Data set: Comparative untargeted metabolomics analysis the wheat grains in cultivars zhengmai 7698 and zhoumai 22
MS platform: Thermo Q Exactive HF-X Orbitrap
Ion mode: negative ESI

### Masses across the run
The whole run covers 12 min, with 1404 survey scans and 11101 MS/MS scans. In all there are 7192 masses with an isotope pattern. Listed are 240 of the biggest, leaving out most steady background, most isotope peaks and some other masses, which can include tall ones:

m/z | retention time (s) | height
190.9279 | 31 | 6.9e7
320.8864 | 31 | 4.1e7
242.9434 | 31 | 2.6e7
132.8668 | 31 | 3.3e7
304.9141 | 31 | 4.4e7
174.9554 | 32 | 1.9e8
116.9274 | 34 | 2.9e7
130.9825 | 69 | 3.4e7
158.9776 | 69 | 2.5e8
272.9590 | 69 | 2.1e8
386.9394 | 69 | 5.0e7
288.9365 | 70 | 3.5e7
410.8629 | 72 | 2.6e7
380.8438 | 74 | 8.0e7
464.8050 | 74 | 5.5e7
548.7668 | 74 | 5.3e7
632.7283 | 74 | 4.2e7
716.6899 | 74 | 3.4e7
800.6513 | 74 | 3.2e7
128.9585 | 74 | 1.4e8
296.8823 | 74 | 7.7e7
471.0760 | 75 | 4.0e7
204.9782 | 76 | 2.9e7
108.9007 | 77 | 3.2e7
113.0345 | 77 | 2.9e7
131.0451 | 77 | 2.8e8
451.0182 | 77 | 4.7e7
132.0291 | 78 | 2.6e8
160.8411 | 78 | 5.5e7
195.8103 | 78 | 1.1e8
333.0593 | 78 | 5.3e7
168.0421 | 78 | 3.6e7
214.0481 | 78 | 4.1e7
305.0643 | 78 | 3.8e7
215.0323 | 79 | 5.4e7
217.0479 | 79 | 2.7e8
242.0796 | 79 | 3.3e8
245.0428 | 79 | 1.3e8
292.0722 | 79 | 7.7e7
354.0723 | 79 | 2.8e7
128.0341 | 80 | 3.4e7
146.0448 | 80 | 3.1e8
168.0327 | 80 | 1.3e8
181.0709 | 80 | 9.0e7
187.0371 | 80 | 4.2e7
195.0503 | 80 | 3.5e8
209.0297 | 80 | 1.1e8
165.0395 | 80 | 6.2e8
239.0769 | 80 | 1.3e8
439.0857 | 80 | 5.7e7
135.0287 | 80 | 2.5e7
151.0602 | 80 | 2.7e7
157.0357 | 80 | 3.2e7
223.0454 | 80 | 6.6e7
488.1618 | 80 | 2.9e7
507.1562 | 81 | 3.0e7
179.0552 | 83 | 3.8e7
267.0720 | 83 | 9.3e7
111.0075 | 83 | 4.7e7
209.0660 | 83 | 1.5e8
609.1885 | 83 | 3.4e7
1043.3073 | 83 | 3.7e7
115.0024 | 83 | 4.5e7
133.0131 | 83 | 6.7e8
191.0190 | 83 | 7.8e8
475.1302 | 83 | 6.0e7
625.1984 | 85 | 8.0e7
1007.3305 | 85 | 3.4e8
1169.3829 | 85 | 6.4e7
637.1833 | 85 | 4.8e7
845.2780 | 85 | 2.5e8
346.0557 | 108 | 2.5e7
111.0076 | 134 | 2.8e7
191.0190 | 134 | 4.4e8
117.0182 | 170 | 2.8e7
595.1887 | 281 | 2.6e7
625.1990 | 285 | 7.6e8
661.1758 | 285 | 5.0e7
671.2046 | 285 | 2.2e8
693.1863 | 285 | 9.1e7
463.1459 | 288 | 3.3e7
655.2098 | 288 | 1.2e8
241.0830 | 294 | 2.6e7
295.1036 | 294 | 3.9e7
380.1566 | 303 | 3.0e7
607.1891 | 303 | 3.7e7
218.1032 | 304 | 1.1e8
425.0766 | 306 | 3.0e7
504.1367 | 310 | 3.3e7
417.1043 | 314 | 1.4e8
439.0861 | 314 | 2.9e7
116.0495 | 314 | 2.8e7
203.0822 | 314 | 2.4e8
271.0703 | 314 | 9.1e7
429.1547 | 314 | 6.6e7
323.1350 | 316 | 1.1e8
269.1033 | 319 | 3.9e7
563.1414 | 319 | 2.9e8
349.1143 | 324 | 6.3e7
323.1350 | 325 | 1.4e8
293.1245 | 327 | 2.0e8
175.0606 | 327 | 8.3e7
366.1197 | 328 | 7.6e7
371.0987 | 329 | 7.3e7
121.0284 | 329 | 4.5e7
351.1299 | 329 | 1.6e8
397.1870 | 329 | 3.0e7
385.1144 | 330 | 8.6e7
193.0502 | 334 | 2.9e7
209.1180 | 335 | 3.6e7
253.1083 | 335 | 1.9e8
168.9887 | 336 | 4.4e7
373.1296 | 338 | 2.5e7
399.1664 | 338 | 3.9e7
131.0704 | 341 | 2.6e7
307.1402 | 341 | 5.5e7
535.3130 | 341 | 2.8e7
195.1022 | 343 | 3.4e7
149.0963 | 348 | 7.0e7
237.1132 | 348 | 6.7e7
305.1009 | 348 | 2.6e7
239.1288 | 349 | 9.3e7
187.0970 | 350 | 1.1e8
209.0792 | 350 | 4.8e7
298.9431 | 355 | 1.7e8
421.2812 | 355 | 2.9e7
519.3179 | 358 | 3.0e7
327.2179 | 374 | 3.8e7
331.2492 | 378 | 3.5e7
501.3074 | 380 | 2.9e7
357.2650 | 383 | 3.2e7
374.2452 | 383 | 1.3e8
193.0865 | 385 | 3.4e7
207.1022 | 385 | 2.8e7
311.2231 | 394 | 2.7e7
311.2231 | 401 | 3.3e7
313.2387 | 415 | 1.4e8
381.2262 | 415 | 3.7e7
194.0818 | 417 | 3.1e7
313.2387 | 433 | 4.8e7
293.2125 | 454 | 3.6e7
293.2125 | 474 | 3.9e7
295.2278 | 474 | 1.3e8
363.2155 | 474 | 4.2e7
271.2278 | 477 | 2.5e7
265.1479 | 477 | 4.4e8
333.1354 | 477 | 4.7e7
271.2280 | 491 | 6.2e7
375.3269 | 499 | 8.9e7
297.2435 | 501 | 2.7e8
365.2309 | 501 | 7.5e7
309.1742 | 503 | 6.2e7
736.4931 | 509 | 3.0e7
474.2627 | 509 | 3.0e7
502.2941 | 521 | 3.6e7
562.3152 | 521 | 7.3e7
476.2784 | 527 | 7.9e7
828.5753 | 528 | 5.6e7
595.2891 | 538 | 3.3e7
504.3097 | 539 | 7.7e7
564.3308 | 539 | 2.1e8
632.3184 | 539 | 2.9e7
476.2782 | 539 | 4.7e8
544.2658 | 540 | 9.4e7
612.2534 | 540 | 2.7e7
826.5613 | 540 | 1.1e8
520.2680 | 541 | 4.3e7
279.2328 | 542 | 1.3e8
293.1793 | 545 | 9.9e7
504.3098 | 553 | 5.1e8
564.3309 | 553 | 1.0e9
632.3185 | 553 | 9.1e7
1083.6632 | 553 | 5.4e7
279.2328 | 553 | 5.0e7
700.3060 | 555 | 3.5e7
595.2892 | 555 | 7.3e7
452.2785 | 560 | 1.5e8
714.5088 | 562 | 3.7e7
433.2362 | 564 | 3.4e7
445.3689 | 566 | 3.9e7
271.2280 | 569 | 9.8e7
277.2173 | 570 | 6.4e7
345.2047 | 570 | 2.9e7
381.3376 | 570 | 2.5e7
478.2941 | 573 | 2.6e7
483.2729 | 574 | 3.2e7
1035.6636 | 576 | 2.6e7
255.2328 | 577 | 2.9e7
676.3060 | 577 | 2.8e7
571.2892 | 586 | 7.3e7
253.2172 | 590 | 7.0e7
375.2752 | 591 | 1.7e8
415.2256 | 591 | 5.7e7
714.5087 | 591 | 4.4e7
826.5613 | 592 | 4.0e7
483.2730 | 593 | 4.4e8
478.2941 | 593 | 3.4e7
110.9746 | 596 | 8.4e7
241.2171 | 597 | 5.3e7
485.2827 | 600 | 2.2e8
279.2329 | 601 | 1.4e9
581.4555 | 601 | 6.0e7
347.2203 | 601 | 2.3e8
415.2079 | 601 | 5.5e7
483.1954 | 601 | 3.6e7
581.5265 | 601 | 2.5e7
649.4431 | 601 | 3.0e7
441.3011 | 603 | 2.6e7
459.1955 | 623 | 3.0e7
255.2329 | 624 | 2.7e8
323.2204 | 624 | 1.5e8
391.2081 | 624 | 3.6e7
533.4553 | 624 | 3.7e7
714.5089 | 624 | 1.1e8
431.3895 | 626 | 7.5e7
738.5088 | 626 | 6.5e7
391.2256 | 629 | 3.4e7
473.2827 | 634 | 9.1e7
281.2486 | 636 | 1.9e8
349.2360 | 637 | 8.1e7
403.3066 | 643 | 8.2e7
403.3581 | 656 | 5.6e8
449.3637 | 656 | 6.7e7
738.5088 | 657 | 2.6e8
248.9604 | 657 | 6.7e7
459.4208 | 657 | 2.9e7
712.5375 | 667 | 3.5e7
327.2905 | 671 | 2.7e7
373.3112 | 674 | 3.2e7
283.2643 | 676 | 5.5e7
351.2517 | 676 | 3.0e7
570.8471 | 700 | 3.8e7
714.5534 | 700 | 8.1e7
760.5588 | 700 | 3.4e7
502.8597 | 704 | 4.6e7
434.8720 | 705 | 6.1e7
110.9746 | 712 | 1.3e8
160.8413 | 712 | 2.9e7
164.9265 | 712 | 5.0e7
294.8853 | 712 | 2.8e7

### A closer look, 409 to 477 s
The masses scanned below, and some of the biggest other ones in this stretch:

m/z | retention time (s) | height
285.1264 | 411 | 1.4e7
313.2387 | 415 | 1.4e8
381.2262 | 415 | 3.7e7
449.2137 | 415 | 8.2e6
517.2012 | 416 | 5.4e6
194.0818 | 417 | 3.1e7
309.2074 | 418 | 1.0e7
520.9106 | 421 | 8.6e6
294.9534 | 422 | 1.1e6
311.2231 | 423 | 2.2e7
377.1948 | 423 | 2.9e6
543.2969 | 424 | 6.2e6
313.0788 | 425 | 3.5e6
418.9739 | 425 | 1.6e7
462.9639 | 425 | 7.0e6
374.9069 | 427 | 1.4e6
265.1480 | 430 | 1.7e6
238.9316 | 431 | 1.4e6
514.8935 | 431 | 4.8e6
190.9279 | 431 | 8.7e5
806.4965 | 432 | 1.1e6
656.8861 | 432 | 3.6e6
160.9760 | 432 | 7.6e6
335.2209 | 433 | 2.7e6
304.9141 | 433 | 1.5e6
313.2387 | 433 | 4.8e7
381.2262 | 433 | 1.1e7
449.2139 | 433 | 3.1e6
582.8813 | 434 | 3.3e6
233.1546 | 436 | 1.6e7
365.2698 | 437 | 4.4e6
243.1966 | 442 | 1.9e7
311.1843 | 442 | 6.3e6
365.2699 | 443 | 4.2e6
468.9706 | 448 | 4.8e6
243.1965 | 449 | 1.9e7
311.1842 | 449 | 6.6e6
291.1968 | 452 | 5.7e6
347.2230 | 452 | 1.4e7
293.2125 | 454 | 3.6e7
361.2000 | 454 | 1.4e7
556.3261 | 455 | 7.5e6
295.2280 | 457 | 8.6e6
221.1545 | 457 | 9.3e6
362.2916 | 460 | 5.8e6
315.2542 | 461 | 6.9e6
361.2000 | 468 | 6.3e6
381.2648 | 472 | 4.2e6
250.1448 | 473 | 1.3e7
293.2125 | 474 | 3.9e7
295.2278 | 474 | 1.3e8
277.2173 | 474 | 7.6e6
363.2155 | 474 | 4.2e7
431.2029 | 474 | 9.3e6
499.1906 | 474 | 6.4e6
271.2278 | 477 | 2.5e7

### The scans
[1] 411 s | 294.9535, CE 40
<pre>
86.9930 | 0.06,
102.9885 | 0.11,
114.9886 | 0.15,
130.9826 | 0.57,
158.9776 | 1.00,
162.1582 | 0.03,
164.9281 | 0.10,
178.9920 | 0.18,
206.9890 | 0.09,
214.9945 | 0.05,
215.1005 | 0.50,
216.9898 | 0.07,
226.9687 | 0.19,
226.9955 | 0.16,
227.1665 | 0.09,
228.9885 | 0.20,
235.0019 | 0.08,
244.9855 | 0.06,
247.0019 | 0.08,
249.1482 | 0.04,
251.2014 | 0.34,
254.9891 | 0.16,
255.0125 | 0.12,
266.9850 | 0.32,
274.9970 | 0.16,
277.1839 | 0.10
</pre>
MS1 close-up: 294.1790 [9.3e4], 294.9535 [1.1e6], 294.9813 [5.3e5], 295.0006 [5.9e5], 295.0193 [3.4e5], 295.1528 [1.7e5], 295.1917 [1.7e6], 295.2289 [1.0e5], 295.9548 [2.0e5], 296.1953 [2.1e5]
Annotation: Likely inorganic or metal-containing ion. A better scan would help confirm this. Estimated probability 0.78. The spectrum may be mixed.

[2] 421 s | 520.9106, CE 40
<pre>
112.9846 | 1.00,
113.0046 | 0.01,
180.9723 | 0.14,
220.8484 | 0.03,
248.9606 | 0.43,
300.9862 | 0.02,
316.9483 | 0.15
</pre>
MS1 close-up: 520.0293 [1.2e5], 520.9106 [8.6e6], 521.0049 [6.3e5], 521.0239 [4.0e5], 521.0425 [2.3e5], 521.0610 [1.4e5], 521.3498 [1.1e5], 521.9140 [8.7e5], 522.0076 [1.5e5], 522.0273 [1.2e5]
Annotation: Likely inorganic or metal-containing ion. Estimated probability 0.80.

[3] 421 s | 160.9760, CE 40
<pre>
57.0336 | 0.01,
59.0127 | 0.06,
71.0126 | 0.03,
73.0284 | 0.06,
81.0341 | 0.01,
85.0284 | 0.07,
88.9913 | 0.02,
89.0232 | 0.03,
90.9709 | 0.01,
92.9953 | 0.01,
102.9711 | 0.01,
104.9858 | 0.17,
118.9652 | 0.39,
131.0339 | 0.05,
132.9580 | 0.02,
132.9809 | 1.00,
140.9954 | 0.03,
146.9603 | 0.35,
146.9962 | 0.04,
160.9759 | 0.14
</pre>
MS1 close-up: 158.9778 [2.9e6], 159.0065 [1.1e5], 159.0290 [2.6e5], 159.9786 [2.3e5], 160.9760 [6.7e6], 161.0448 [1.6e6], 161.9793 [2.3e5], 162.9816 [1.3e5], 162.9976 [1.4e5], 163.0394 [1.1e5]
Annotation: Neutral losses: CO to 132.9809, C2H2O to 118.9652.

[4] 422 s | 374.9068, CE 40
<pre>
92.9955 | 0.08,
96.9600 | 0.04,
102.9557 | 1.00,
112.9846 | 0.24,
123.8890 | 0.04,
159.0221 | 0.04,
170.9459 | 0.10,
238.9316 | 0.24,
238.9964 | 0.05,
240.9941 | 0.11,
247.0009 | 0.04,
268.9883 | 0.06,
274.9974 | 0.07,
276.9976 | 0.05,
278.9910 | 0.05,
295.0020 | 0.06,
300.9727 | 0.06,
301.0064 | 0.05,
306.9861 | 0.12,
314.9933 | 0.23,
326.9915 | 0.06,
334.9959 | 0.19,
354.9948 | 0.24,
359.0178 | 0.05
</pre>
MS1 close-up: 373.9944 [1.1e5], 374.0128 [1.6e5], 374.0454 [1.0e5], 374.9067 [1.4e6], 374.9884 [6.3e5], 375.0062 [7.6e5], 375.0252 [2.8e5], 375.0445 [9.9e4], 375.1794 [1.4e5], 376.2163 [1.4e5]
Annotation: Reads as salt cluster ion (C5H5O10ClNa5-). A better scan would help confirm this. Estimated probability 0.77. The spectrum may be mixed.

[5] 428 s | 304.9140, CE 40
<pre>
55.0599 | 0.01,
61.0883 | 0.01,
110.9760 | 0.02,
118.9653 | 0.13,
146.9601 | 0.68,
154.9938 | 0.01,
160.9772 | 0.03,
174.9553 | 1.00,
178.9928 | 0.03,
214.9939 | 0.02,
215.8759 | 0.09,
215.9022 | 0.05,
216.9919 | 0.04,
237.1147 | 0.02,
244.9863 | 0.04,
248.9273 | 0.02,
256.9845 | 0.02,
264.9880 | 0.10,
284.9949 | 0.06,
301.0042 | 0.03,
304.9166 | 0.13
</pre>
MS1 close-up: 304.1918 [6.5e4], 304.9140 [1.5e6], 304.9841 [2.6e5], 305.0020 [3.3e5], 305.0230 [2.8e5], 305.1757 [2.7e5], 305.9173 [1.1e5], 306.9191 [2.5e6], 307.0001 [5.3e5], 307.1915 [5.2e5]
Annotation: Likely inorganic or metal-containing ion. Estimated probability 0.80.

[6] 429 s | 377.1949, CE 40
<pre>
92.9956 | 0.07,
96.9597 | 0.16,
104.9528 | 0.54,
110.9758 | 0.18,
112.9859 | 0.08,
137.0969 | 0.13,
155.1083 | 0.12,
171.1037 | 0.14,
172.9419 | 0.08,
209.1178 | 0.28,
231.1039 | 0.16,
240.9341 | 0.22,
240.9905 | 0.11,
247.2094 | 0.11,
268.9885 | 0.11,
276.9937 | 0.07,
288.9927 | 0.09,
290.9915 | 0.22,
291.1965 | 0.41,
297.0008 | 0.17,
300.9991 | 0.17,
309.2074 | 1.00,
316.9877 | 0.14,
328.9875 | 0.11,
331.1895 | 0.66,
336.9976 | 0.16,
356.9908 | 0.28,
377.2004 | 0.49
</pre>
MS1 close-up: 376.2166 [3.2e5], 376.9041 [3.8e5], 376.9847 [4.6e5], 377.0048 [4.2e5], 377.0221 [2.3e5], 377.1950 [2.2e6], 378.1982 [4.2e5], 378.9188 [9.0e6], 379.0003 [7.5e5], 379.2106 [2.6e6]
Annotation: Ion formula C19H30NaO6-; adduct and structure open. Another ion of the same compound would help confirm this.

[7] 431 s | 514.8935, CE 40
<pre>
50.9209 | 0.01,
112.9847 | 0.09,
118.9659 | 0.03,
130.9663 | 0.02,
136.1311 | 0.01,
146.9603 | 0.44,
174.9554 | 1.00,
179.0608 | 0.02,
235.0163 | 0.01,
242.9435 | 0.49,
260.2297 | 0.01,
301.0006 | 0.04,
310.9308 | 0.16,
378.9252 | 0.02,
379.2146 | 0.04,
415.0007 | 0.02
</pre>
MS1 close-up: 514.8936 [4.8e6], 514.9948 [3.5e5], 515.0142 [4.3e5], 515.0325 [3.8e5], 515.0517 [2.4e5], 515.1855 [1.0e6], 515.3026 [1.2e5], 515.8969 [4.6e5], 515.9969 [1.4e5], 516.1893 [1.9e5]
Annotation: Likely inorganic or metal-containing ion. A better scan would help confirm this. Estimated probability 0.78.

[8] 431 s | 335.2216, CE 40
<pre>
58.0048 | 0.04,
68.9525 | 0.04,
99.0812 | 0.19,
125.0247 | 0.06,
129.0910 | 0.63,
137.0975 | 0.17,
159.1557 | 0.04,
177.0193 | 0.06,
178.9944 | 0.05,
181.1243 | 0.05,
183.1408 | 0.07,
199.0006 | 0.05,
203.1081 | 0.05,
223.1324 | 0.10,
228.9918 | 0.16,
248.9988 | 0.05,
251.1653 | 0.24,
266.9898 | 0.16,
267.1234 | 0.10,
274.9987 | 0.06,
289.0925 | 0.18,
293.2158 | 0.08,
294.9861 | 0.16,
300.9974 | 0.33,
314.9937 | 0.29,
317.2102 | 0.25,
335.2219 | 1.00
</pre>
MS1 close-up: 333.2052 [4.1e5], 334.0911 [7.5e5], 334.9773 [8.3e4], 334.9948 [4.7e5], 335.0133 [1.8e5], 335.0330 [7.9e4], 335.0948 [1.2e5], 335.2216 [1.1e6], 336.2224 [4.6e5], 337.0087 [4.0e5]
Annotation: No confident match or formula.

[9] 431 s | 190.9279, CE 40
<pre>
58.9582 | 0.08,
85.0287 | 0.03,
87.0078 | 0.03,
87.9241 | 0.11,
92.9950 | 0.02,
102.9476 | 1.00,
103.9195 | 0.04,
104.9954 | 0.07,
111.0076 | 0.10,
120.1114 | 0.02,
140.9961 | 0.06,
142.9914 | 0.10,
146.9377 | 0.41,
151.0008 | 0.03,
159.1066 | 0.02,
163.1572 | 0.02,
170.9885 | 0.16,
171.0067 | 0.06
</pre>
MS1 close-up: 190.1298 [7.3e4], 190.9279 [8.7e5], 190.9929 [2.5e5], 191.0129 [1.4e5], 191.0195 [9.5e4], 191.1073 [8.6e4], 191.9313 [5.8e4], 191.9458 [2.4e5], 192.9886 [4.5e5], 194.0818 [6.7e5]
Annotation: Likely inorganic or metal-containing ion. Estimated probability 0.80.

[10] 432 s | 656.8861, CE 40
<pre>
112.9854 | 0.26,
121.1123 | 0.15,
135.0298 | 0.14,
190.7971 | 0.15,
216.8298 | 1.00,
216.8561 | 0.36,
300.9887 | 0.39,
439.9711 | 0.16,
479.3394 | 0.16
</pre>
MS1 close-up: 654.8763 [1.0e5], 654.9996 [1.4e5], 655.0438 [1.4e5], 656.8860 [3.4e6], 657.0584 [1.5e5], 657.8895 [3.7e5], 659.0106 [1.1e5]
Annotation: Likely inorganic or metal-containing ion. Estimated probability 0.65.

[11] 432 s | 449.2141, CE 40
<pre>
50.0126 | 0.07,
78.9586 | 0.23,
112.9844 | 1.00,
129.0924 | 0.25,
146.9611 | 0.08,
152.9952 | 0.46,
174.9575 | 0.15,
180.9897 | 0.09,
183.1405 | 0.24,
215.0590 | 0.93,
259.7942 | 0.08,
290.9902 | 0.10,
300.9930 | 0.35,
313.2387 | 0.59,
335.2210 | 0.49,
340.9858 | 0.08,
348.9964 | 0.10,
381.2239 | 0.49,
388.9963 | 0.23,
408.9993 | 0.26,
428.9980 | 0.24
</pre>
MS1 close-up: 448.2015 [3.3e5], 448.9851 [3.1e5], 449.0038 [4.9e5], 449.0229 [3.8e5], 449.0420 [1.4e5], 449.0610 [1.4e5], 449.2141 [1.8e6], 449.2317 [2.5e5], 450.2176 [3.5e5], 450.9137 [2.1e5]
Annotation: Tentative composition C22H32F3O6-. Another ion of the same compound would help confirm this. The spectrum may be mixed.

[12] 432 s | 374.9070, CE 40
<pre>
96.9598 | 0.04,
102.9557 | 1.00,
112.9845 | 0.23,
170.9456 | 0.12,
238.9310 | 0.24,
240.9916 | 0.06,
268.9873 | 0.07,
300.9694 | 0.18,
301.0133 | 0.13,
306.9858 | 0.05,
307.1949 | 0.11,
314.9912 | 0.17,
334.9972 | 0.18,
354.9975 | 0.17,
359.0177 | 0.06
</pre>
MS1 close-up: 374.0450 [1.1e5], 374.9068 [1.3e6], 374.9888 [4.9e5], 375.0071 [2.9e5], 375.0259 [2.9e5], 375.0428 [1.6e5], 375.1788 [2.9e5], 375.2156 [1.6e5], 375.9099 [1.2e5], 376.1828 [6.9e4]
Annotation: Reads as salt cluster ion (C5H5O10ClNa5-). A better scan would help confirm this. Estimated probability 0.95. The spectrum may be mixed.

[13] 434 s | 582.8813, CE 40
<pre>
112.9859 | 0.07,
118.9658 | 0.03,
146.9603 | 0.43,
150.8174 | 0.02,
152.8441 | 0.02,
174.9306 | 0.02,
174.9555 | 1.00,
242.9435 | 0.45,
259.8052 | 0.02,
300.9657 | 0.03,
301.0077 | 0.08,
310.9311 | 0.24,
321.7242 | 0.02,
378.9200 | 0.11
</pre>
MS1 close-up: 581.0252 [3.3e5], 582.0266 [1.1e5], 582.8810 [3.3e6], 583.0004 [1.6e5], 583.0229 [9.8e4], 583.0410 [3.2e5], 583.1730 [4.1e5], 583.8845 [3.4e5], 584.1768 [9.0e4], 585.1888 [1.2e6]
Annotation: Likely inorganic or metal-containing ion. Estimated probability 0.80.

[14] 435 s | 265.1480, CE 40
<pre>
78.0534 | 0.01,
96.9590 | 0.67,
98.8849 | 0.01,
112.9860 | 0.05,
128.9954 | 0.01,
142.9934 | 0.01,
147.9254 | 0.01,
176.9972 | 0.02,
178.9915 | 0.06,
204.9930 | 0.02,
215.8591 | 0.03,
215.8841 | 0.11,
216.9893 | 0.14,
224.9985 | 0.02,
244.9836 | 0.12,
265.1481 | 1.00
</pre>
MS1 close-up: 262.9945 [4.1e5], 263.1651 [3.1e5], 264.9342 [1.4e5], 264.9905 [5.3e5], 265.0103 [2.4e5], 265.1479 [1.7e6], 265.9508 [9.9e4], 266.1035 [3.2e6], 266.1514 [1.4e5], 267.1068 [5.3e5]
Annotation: Tentative formulas, best first: C12H25O4S- 0.19.

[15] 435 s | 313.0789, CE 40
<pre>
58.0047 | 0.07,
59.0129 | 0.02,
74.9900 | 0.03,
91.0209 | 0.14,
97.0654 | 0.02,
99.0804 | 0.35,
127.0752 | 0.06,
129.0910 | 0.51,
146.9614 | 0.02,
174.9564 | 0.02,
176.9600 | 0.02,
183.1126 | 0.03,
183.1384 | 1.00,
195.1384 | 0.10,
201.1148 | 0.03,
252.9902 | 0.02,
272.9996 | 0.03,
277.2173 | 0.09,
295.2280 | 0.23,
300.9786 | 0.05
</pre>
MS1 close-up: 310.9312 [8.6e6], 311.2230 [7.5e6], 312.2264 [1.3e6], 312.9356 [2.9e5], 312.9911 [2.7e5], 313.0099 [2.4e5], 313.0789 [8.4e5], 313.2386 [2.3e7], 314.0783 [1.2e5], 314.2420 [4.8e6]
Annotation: Tentative composition C11H13N4O7-. The call may need more than this one scan. The spectrum may be mixed.

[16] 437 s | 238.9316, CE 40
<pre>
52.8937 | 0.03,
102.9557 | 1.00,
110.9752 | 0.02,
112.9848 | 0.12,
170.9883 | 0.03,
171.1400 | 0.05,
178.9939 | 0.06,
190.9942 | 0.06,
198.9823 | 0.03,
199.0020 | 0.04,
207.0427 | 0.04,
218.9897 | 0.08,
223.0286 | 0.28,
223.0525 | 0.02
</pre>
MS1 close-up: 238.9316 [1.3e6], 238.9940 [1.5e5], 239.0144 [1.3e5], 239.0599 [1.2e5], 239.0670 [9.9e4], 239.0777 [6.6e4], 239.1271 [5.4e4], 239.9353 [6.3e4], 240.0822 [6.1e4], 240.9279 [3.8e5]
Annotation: Reads as salt cluster ion (C3H3O6ClNa3-). Estimated probability 0.93.

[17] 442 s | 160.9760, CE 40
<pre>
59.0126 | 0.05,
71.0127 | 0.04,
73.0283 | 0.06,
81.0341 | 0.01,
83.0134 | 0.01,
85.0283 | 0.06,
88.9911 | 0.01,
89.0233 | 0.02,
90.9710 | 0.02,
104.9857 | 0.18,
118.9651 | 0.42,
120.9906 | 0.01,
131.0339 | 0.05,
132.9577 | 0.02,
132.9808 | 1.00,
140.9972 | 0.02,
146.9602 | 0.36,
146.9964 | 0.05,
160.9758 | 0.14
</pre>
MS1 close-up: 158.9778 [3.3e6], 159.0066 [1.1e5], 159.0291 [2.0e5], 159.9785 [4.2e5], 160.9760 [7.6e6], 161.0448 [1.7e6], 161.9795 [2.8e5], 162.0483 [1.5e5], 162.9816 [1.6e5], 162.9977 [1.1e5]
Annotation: Neutral losses: CO to 132.9808, C2H2O to 118.9651.

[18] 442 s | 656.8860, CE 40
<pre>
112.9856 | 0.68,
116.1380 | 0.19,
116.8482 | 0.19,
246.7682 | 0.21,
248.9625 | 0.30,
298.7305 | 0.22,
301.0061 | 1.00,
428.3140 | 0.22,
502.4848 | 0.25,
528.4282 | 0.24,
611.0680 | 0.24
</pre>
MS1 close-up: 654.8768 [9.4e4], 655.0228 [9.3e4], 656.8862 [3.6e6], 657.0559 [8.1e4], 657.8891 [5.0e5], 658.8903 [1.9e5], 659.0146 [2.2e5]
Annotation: Likely inorganic or metal-containing ion. A better scan would help confirm this. Estimated probability 0.78.

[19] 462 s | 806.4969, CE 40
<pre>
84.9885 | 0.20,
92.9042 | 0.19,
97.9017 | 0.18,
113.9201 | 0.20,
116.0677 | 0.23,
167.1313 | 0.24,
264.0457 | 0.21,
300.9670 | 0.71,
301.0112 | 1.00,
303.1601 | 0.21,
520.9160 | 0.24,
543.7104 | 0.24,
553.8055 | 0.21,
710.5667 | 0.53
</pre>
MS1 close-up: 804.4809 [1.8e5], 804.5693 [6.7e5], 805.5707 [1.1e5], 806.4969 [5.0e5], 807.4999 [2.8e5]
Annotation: Tentative composition C42H74NNaO10P-. Another ion of the same compound would help confirm this.

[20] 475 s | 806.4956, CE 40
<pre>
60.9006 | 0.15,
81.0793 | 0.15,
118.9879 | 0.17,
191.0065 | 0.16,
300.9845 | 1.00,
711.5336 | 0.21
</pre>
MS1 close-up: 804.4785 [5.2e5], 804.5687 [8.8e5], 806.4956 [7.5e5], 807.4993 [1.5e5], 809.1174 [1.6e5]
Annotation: Tentative composition C42H74NNaO10P-. Another ion of the same compound would help confirm this.

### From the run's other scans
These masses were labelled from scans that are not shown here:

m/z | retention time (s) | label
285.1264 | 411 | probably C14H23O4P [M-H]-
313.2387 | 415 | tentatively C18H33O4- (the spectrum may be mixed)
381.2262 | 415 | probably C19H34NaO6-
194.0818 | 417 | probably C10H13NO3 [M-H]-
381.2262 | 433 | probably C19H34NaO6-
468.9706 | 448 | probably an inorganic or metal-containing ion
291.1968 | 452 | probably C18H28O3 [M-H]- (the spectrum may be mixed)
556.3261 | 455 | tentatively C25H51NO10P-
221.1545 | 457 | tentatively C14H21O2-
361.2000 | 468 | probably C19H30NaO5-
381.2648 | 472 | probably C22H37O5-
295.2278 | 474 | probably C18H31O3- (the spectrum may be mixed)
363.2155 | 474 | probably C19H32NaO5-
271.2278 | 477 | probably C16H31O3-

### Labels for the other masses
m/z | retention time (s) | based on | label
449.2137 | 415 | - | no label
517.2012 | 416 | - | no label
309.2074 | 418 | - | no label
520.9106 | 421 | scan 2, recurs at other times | probably an inorganic or metal-containing ion (perhaps background, or a peak's tail)
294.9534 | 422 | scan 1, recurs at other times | probably an inorganic or metal-containing ion (perhaps background, or a peak's tail)
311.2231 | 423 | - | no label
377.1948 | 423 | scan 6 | probably C19H30NaO6-
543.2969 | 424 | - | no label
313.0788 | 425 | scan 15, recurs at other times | tentatively C11H13N4O7- (the spectrum may be mixed) (perhaps background, or a peak's tail)
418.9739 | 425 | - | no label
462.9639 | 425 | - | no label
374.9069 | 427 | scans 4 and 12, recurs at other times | probably a salt cluster ion (perhaps background, or a peak's tail)
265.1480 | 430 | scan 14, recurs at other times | no label (perhaps background, or a peak's tail)
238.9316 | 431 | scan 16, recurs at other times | probably a salt cluster ion (perhaps background, or a peak's tail)
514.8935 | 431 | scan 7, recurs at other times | probably an inorganic or metal-containing ion (perhaps background, or a peak's tail)
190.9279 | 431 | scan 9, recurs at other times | probably an inorganic or metal-containing ion (perhaps background, or a peak's tail)
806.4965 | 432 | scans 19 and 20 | tentatively C42H74NNaO10P-
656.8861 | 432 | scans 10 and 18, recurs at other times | probably an inorganic or metal-containing ion (perhaps background, or a peak's tail)
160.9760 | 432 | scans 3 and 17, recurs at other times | no label (perhaps background, or a peak's tail)
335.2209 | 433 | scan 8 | no label
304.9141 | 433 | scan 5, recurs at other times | probably an inorganic or metal-containing ion (perhaps background, or a peak's tail)
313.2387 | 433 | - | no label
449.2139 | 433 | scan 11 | tentatively C22H32F3O6- (the spectrum may be mixed)
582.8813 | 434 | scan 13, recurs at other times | probably an inorganic or metal-containing ion (perhaps background, or a peak's tail)
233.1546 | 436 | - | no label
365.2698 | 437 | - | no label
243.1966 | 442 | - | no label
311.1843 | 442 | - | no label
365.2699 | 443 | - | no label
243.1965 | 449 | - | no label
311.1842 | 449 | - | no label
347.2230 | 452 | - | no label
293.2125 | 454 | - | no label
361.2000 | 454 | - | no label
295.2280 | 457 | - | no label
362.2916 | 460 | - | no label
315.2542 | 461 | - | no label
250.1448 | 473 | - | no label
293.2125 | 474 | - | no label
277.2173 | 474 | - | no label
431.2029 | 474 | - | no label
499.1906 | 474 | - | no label